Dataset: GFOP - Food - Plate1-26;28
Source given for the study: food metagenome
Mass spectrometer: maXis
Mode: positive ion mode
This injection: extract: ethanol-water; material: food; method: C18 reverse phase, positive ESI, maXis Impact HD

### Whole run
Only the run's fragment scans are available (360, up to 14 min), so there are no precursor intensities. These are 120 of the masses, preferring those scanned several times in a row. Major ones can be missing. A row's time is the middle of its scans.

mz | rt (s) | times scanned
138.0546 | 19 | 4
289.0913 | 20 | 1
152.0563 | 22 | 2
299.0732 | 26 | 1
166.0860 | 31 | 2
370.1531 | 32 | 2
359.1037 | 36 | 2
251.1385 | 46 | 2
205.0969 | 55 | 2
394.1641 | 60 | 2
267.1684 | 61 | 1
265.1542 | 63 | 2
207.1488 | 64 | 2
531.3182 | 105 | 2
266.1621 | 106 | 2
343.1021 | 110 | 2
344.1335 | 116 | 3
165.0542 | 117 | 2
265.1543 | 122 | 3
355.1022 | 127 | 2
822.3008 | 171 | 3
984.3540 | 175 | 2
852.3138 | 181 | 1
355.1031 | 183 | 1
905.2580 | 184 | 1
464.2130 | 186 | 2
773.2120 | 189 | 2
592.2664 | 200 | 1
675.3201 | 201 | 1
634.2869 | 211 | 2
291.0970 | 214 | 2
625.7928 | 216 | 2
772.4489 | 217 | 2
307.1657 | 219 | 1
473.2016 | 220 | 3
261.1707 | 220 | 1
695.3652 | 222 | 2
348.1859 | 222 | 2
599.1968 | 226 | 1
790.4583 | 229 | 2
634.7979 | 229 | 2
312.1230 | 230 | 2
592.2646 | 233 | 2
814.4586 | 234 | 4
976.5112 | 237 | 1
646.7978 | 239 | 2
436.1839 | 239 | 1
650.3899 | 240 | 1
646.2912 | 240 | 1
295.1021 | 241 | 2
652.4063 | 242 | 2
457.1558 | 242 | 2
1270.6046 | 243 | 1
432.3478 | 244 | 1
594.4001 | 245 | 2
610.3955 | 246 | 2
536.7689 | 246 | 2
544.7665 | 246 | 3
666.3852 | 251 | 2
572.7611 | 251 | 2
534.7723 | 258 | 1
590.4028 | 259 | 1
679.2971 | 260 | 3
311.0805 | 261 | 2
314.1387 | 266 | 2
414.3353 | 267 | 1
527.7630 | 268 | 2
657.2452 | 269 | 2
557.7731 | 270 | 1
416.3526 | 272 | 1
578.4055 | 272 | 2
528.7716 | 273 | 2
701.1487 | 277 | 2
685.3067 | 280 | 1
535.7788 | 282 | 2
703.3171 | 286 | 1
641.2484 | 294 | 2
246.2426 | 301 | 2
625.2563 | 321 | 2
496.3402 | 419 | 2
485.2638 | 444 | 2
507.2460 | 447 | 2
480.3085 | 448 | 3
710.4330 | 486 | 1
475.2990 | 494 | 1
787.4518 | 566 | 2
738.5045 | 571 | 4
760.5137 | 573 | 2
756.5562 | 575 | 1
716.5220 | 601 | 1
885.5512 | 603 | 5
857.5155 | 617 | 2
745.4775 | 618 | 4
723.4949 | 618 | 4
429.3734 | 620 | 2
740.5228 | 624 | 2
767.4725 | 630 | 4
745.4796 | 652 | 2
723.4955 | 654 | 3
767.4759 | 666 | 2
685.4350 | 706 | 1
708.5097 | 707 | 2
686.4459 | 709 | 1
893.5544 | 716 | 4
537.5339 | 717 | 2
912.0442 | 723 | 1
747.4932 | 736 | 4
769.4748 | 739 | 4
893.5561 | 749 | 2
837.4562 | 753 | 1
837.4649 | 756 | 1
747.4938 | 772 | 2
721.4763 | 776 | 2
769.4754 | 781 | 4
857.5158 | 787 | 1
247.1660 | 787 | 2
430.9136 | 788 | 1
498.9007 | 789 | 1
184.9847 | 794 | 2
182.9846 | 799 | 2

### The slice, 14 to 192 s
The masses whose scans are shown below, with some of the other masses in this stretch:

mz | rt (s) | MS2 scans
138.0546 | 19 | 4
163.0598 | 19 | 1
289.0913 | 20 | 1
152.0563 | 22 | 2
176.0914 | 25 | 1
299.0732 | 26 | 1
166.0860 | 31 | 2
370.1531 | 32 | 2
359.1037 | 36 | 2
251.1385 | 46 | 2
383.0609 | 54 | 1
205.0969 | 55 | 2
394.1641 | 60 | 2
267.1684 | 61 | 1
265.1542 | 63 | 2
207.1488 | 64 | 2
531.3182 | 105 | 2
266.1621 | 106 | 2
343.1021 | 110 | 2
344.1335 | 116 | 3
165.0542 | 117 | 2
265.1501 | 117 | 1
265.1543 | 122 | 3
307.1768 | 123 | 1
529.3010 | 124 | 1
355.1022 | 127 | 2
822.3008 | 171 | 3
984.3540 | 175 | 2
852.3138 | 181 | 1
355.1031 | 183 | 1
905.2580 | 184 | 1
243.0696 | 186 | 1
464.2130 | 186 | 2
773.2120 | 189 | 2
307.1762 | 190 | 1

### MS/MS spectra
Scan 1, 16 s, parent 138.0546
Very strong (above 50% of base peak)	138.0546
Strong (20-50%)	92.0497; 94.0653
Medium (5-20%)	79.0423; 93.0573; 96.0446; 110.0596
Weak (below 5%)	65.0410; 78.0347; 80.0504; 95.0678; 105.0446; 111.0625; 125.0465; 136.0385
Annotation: Composition C7H8NO2+; not identified further.
Annotated peaks: 79.0423 = C5H5N+•; 92.0497 = C6H6N+; 93.0573 = C6H7N+•; 94.0653 = C6H8N+; 96.0446 = C5H6NO+; 110.0596 = C6H8NO+; 138.0546 = C7H8NO2+ (precursor)

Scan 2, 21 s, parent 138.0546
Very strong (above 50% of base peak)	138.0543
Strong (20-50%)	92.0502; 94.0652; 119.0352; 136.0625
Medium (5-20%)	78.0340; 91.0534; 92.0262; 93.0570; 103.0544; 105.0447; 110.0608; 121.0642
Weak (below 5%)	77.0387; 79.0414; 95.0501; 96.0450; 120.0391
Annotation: Composition C7H8NO2+; not identified further. A better scan would help confirm this.

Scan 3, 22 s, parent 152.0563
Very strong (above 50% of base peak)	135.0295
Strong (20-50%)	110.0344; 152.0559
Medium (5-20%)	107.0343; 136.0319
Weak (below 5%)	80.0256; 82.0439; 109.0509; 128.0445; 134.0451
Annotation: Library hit: guanine; C5H5N5O; [M+H]+; c1(=O)nc(N)[nH]c2nc[nH]c12. Alternative with the same formula: Isoguanine (Nc1nc(=O)[nH]c2nc[nH]c12).
Annotated peaks: 109.0509 = C4H5N4+; 110.0344 = C4H4N3O+; 134.0451 = C5H4N5+; 135.0295 = C5H3N4O+; 152.0559 = C5H6N5O+ (precursor)

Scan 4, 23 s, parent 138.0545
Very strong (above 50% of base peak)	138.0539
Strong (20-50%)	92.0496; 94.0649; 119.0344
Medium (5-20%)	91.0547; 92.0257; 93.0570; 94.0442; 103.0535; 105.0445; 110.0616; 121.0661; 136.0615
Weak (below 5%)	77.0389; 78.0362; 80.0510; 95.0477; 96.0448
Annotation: Composition C7H8NO2+; not identified further. A better scan would help confirm this.
Annotated peaks: 77.0389 = C6H5+; 92.0257 = C6H4O+•; 92.0496 = C6H6N+; 93.0570 = C6H7N+•; 94.0649 = C6H8N+; 96.0448 = C5H6NO+; 138.0539 = C7H8NO2+ (precursor)

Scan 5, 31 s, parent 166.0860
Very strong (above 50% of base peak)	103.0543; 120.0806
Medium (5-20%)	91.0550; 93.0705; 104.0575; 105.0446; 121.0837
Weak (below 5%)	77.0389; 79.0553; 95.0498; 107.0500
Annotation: [M+H]+ of Phenylalanine (C9H11NO2); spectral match. NC(Cc1ccccc1)C(=O)O.
Annotated peaks: 93.0705 = C7H9+ (piece *Cc1ccccc1); 95.0498 = C6H7O+; 103.0543 = C8H7+; 120.0806 = C8H10N+ phenylalanine immonium

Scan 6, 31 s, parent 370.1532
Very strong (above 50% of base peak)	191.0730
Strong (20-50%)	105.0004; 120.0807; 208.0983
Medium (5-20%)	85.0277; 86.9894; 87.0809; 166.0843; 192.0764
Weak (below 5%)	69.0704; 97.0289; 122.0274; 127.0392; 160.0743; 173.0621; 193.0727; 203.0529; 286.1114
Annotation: C14H28NO8S+; most likely C14H27NO8S as [M+H]+. No structure assigned.
Annotated peaks: 69.0704 = C5H9+; 85.0277 = C4H5O2+; 86.9894 = C3H3OS+; 87.0809 = C5H11O+; 105.0004 = C3H5O2S+; 120.0807 = C8H10N+; 122.0274 = C3H8NO2S+; 191.0730 = C8H15O3S+

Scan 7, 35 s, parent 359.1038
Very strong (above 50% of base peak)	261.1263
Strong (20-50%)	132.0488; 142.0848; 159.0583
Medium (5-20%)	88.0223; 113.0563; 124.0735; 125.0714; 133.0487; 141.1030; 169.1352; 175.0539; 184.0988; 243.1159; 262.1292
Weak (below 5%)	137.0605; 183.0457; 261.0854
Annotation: Neutral losses: H3PO4 to 261.1263. Fragments with one fitting formula: 125.0714 C6H9N2O+.

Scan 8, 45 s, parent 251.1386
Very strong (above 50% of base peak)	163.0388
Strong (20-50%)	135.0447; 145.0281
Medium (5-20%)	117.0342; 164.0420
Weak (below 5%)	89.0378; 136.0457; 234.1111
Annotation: Tentatively Caffeoyl putrescin, NCCCCNC(=O)C=Cc1ccc(O)c(O)c1 (C13H18N2O3, [M+H]+). A better scan would help confirm this.
Annotated peaks: 117.0342 = C8H5O+; 135.0447 = C8H7O2+; 163.0388 = C9H7O3+
Candidates for C13H18N2O3 [M+H]+, with the chance of each: 54% Caffeoyl putrescin, NCCCCNC(=O)C=Cc1ccc(O)c(O)c1; 3% 4,4-diamino-1-(3,4-dihydroxyphenyl)hept-1-en-3-one, CCCC(N)(N)C(=O)C=Cc1ccc(O)c(O)c1; 3% 6,6-diamino-1-(3,4-dihydroxyphenyl)-4-methylhex-1-en-3-one, CC(CC(N)N)C(=O)C=Cc1ccc(O)c(O)c1; 40% not listed

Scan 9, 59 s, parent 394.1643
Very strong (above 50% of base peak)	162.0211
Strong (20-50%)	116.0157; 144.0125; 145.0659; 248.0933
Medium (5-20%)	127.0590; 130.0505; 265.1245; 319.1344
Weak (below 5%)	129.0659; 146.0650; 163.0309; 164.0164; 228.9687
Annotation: C15H28N3O7S+; most likely C15H27N3O7S as [M+H]+. No structure assigned. Likely class: Carboxylic acids and derivatives.
Annotated peaks: 116.0157 = C4H6NOS+; 129.0659 = C5H9N2O2+; 130.0505 = C5H8NO3+; 162.0211 = C5H8NO3S+; 164.0164 = C8H6NOS+; 248.0933 = C10H18NO4S+
Candidates for C15H27N3O7S [M+H]+, with the chance of each: 9% NC(CCC(=O)NC(CSCCCCCO)C(=O)NCC(=O)O)C(=O)O; 9% CC(C)(CCO)SCC(NC(=O)CCC(N)C(=O)O)C(=O)NCC(=O)O; 5% CCCC(O)CSCC(NC(=O)CCC(N)C(=O)O)C(=O)NCC(=O)O; 77% not listed

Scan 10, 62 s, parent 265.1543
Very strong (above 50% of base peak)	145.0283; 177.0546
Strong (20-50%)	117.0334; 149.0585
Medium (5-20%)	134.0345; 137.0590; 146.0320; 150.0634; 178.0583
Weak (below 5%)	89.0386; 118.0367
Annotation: Feruloylputrescine, C14H20N2O3, [M+H]+, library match (level 2). SMILES c1cc(O)c(OC)cc1C=CC(=O)NCCCCN.
Annotated peaks: 89.0386 = C7H5+; 117.0334 = C8H5O+; 145.0283 = C9H5O2+; 149.0585 = C9H9O2+ (piece *C=Cc1ccc(O)c(OC)c1); 177.0546 = C10H9O3+ feruloyl acylium

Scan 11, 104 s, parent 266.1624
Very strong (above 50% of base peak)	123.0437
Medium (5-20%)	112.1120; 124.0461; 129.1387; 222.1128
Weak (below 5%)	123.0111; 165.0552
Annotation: Fragments with one fitting formula: 129.1387 C7H17N2+, 112.1120 C7H14N+.

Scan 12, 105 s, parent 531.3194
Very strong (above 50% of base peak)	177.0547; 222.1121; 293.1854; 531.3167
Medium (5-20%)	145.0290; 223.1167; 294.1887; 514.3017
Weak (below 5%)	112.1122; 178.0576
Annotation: [M+H]+ of C28H42N4O6, probably Kukoamine A, O=C(CCc1ccc(O)c(O)c1)NCCCNCCCCNCCCNC(=O)CCc1ccc(O)c(O)c1.
Annotated peaks: 112.1122 = C7H14N+; 145.0290 = C9H5O2+; 177.0547 = C10H9O3+; 222.1121 = C12H16NO3+ (piece *CCCNC(=O)CCc1ccc(O)c(O)c1); 293.1854 = C16H25N2O3+ (piece *CCCCNCCCNC(=O)CCc1ccc(O)c(O)c1); 531.3167 = C28H43N4O6+ (precursor)
Candidates for C28H42N4O6 [M+H]+, with the chance of each: 81% Kukoamine A, O=C(CCc1ccc(O)c(O)c1)NCCCNCCCCNCCCNC(=O)CCc1ccc(O)c(O)c1; 14% Kukoamine B, NCCCN(CCCCNCCCNC(=O)CCc1ccc(O)c(O)c1)C(=O)CCc1ccc(O)c(O)c1; 5% not listed

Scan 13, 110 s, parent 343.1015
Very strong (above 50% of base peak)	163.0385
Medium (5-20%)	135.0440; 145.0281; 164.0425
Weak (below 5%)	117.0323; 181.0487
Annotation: [M+H]+ of C15H18O9; a weak lead is Caffeic acid hexoside, O=C(C=Cc1ccc(O)c(O)c1)OC1OC(CO)C(O)C(O)C1O or something close to it.
Annotated peaks: 135.0440 = C8H7O2+; 145.0281 = C9H5O2+; 163.0385 = C9H7O3+

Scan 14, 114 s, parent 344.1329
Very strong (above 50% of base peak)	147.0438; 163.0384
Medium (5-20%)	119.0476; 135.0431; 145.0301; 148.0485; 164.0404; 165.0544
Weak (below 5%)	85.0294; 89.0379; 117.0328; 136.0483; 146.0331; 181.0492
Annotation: C15H22NO8+; most likely C15H18O8 as [M+NH4]+. No structure assigned.
Annotated peaks: 117.0328 = C8H5O+; 135.0431 = C8H7O2+; 147.0438 = C9H7O2+; 163.0384 = C9H7O3+; 165.0544 = C9H9O3+

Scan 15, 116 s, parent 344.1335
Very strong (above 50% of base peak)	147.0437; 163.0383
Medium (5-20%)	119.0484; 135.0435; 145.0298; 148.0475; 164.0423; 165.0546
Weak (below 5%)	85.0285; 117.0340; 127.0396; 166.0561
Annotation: [M+NH4]+ of C15H18O8; a weak lead is Coumaroyl Hexoside, O=C(C=Cc1ccc(O)cc1)OC1OC(CO)C(O)C(O)C1O or something close to it.
Annotated peaks: 85.0285 = C4H5O2+; 119.0484 = C8H7O+; 135.0435 = C8H7O2+; 147.0437 = C9H7O2+; 163.0383 = C9H7O3+; 165.0546 = C9H9O3+

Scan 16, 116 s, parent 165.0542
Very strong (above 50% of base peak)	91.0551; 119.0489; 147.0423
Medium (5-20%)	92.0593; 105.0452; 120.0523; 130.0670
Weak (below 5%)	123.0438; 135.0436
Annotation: Tentative composition C9H9O3+. This ion alone may not settle the call.

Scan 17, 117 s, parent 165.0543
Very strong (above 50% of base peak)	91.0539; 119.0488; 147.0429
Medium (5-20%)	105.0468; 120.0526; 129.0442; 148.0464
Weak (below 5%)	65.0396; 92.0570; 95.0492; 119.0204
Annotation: Composition C9H9O3+; not identified further.
Annotated peaks: 91.0539 = C7H7+; 95.0492 = C6H7O+; 119.0488 = C8H7O+; 147.0429 = C9H7O2+

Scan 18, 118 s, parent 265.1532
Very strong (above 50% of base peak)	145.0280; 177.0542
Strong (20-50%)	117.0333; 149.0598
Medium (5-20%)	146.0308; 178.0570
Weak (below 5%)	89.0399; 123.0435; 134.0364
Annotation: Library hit: Feruloylputrescine; C14H20N2O3; [M+H]+; COc1cc(C=CC(=O)NCCCCN)ccc1O.
Annotated peaks: 117.0333 = C8H5O+; 145.0280 = C9H5O2+; 149.0598 = C9H9O2+ (piece *C=Cc1ccc(O)c(OC)c1); 177.0542 = C10H9O3+ feruloyl acylium

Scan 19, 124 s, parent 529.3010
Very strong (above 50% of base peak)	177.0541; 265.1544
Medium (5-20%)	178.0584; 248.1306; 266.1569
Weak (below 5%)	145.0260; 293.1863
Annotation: Appears at about the same time as scan 18, and together they fit one molecule, C14H20N2O3, as [M+H]+ there and [2M+H]+ here. That would make the ion C28H41N4O6+.
Annotated peaks: 177.0541 = C10H9O3+; 248.1306 = C17H16N2+•; 265.1544 = C14H21N2O3+; 293.1863 = C16H25N2O3+

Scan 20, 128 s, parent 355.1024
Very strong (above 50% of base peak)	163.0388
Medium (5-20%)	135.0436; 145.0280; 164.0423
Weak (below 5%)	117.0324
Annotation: Chlorogenic Acid, C16H18O9, [M+H]+, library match (level 2). SMILES O=C(C=Cc1ccc(O)c(O)c1)OC1CC(O)(C(=O)O)CC(O)C1O Alternative with the same formula: Cryptochlorogenic acid (O=C(C=Cc1ccc(O)c(O)c1)OC1C(O)CC(O)(C(=O)O)CC1O).
Annotated peaks: 117.0324 = C8H5O+; 135.0436 = C8H7O2+; 145.0280 = C9H5O2+; 163.0388 = C9H7O3+

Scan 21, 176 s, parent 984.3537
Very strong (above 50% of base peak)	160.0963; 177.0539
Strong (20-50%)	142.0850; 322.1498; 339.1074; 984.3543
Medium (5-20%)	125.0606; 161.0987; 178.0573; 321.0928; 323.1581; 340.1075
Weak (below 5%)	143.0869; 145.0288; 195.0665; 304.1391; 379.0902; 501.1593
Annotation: Tentative composition C41H62NO26+.
Annotated peaks: 142.0850 = C7H12NO2+; 160.0963 = C7H14NO3+; 177.0539 = C10H9O3+; 304.1391 = C13H22NO7+; 322.1498 = C13H24NO8+; 339.1074 = C16H19O8+; 984.3543 = C41H62NO26+ (precursor)

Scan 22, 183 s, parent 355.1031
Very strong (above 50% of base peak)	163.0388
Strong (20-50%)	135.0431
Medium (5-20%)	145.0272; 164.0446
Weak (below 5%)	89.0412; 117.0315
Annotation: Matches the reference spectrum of Chlorogenic Acid. Formula C16H18O9, ion [M+H]+, structure O=C(C=Cc1ccc(O)c(O)c1)OC1CC(O)(C(=O)O)CC(O)C1O. The isomer Cryptochlorogenic acid (O=C(C=Cc1ccc(O)c(O)c1)OC1C(O)CC(O)(C(=O)O)CC1O) fits about as well.
Annotated peaks: 135.0431 = C8H7O2+; 145.0272 = C9H5O2+; 163.0388 = C9H7O3+

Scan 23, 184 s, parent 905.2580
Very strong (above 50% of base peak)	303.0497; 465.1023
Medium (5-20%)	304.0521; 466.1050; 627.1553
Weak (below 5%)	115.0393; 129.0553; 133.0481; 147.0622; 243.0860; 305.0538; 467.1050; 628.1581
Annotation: C38H49O25+; most likely C38H48O25 as [M+H]+. No structure assigned.
Annotated peaks: 303.0497 = C15H11O7+; 465.1023 = C21H21O12+; 627.1553 = C27H31O17+

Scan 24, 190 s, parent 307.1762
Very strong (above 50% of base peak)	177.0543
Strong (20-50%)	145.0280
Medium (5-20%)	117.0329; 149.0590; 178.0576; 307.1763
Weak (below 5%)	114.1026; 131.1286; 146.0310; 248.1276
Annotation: C15H23N4O3+; most likely C15H22N4O3 as [M+H]+. No structure assigned.
Annotated peaks: 117.0329 = C8H5O+; 145.0280 = C9H5O2+; 149.0590 = C9H9O2+; 177.0543 = C10H9O3+; 307.1763 = C15H23N4O3+ (precursor)

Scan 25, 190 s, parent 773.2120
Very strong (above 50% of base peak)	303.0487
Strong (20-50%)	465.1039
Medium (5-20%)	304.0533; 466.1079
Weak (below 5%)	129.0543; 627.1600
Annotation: [M+H]+ of C33H40O21; a weak lead is CC1OC(OCC2OC(Oc3cc(O)c4c(=O)c(OC5OC(CO)C(O)C(O)C5O)c(-c5ccc(O)c(O)c5)oc4c3)C(O)C(O)C2O)C(O)C(O)C1O or something close to it.
Annotated peaks: 303.0487 = C15H11O7+; 465.1039 = C21H21O12+

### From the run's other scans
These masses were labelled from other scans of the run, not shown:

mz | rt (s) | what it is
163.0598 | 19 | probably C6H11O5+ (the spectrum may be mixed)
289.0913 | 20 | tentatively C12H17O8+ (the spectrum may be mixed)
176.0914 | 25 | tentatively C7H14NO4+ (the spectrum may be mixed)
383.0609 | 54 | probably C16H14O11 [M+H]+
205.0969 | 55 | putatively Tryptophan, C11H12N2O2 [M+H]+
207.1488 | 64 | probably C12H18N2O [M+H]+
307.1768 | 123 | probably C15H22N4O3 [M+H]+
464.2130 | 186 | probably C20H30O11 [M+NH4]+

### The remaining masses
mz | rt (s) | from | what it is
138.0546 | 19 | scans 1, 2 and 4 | C7H8NO2+
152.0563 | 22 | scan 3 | putatively guanine or an isomer, C5H5N5O [M+H]+
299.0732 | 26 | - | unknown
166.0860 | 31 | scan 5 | putatively Phenylalanine, C9H11NO2 [M+H]+
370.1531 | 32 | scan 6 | probably C14H27NO8S [M+H]+
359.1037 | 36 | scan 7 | unknown
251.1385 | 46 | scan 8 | tentatively Caffeoyl putrescin, C13H18N2O3 [M+H]+
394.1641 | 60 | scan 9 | probably C15H27N3O7S [M+H]+
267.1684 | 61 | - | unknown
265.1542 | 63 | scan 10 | putatively Feruloylputrescine, C14H20N2O3 [M+H]+
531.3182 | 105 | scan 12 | likely Kukoamine A, C28H42N4O6 [M+H]+
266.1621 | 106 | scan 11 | unknown
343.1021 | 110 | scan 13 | tentatively Caffeic acid hexoside or an isomer, C15H18O9 [M+H]+
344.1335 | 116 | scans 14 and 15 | tentatively Coumaroyl Hexoside or an isomer, C15H18O8 [M+NH4]+
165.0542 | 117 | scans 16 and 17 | tentatively C9H9O3+
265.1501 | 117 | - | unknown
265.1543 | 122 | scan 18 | putatively Feruloylputrescine, C14H20N2O3 [M+H]+
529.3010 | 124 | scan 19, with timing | probably [2M+H]+ of the molecule that gives 265.1543 (putatively Feruloylputrescine)
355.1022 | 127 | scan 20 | putatively Chlorogenic Acid or an isomer, C16H18O9 [M+H]+
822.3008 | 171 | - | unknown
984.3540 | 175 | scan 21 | tentatively C41H62NO26+
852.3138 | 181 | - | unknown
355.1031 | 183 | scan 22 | putatively Chlorogenic Acid or an isomer, C16H18O9 [M+H]+
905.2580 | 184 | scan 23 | probably C38H48O25 [M+H]+
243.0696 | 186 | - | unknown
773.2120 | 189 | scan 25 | tentatively CC1OC(OCC2OC(Oc3cc(O)c4c(=O)c(OC5OC(CO)C(O)C(O)C5O)c(-c5ccc(O)c(O)c5)oc4c3)C(O)C(O)C2O)C(O)C(O)C1O or an isomer, C33H40O21 [M+H]+
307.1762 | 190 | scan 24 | probably C15H22N4O3 [M+H]+

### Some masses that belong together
- At 122 s, 2 masses probably come from one molecule, putatively Feruloylputrescine (C14H20N2O3): 265.1543 [M+H]+ and 529.3010 [2M+H]+.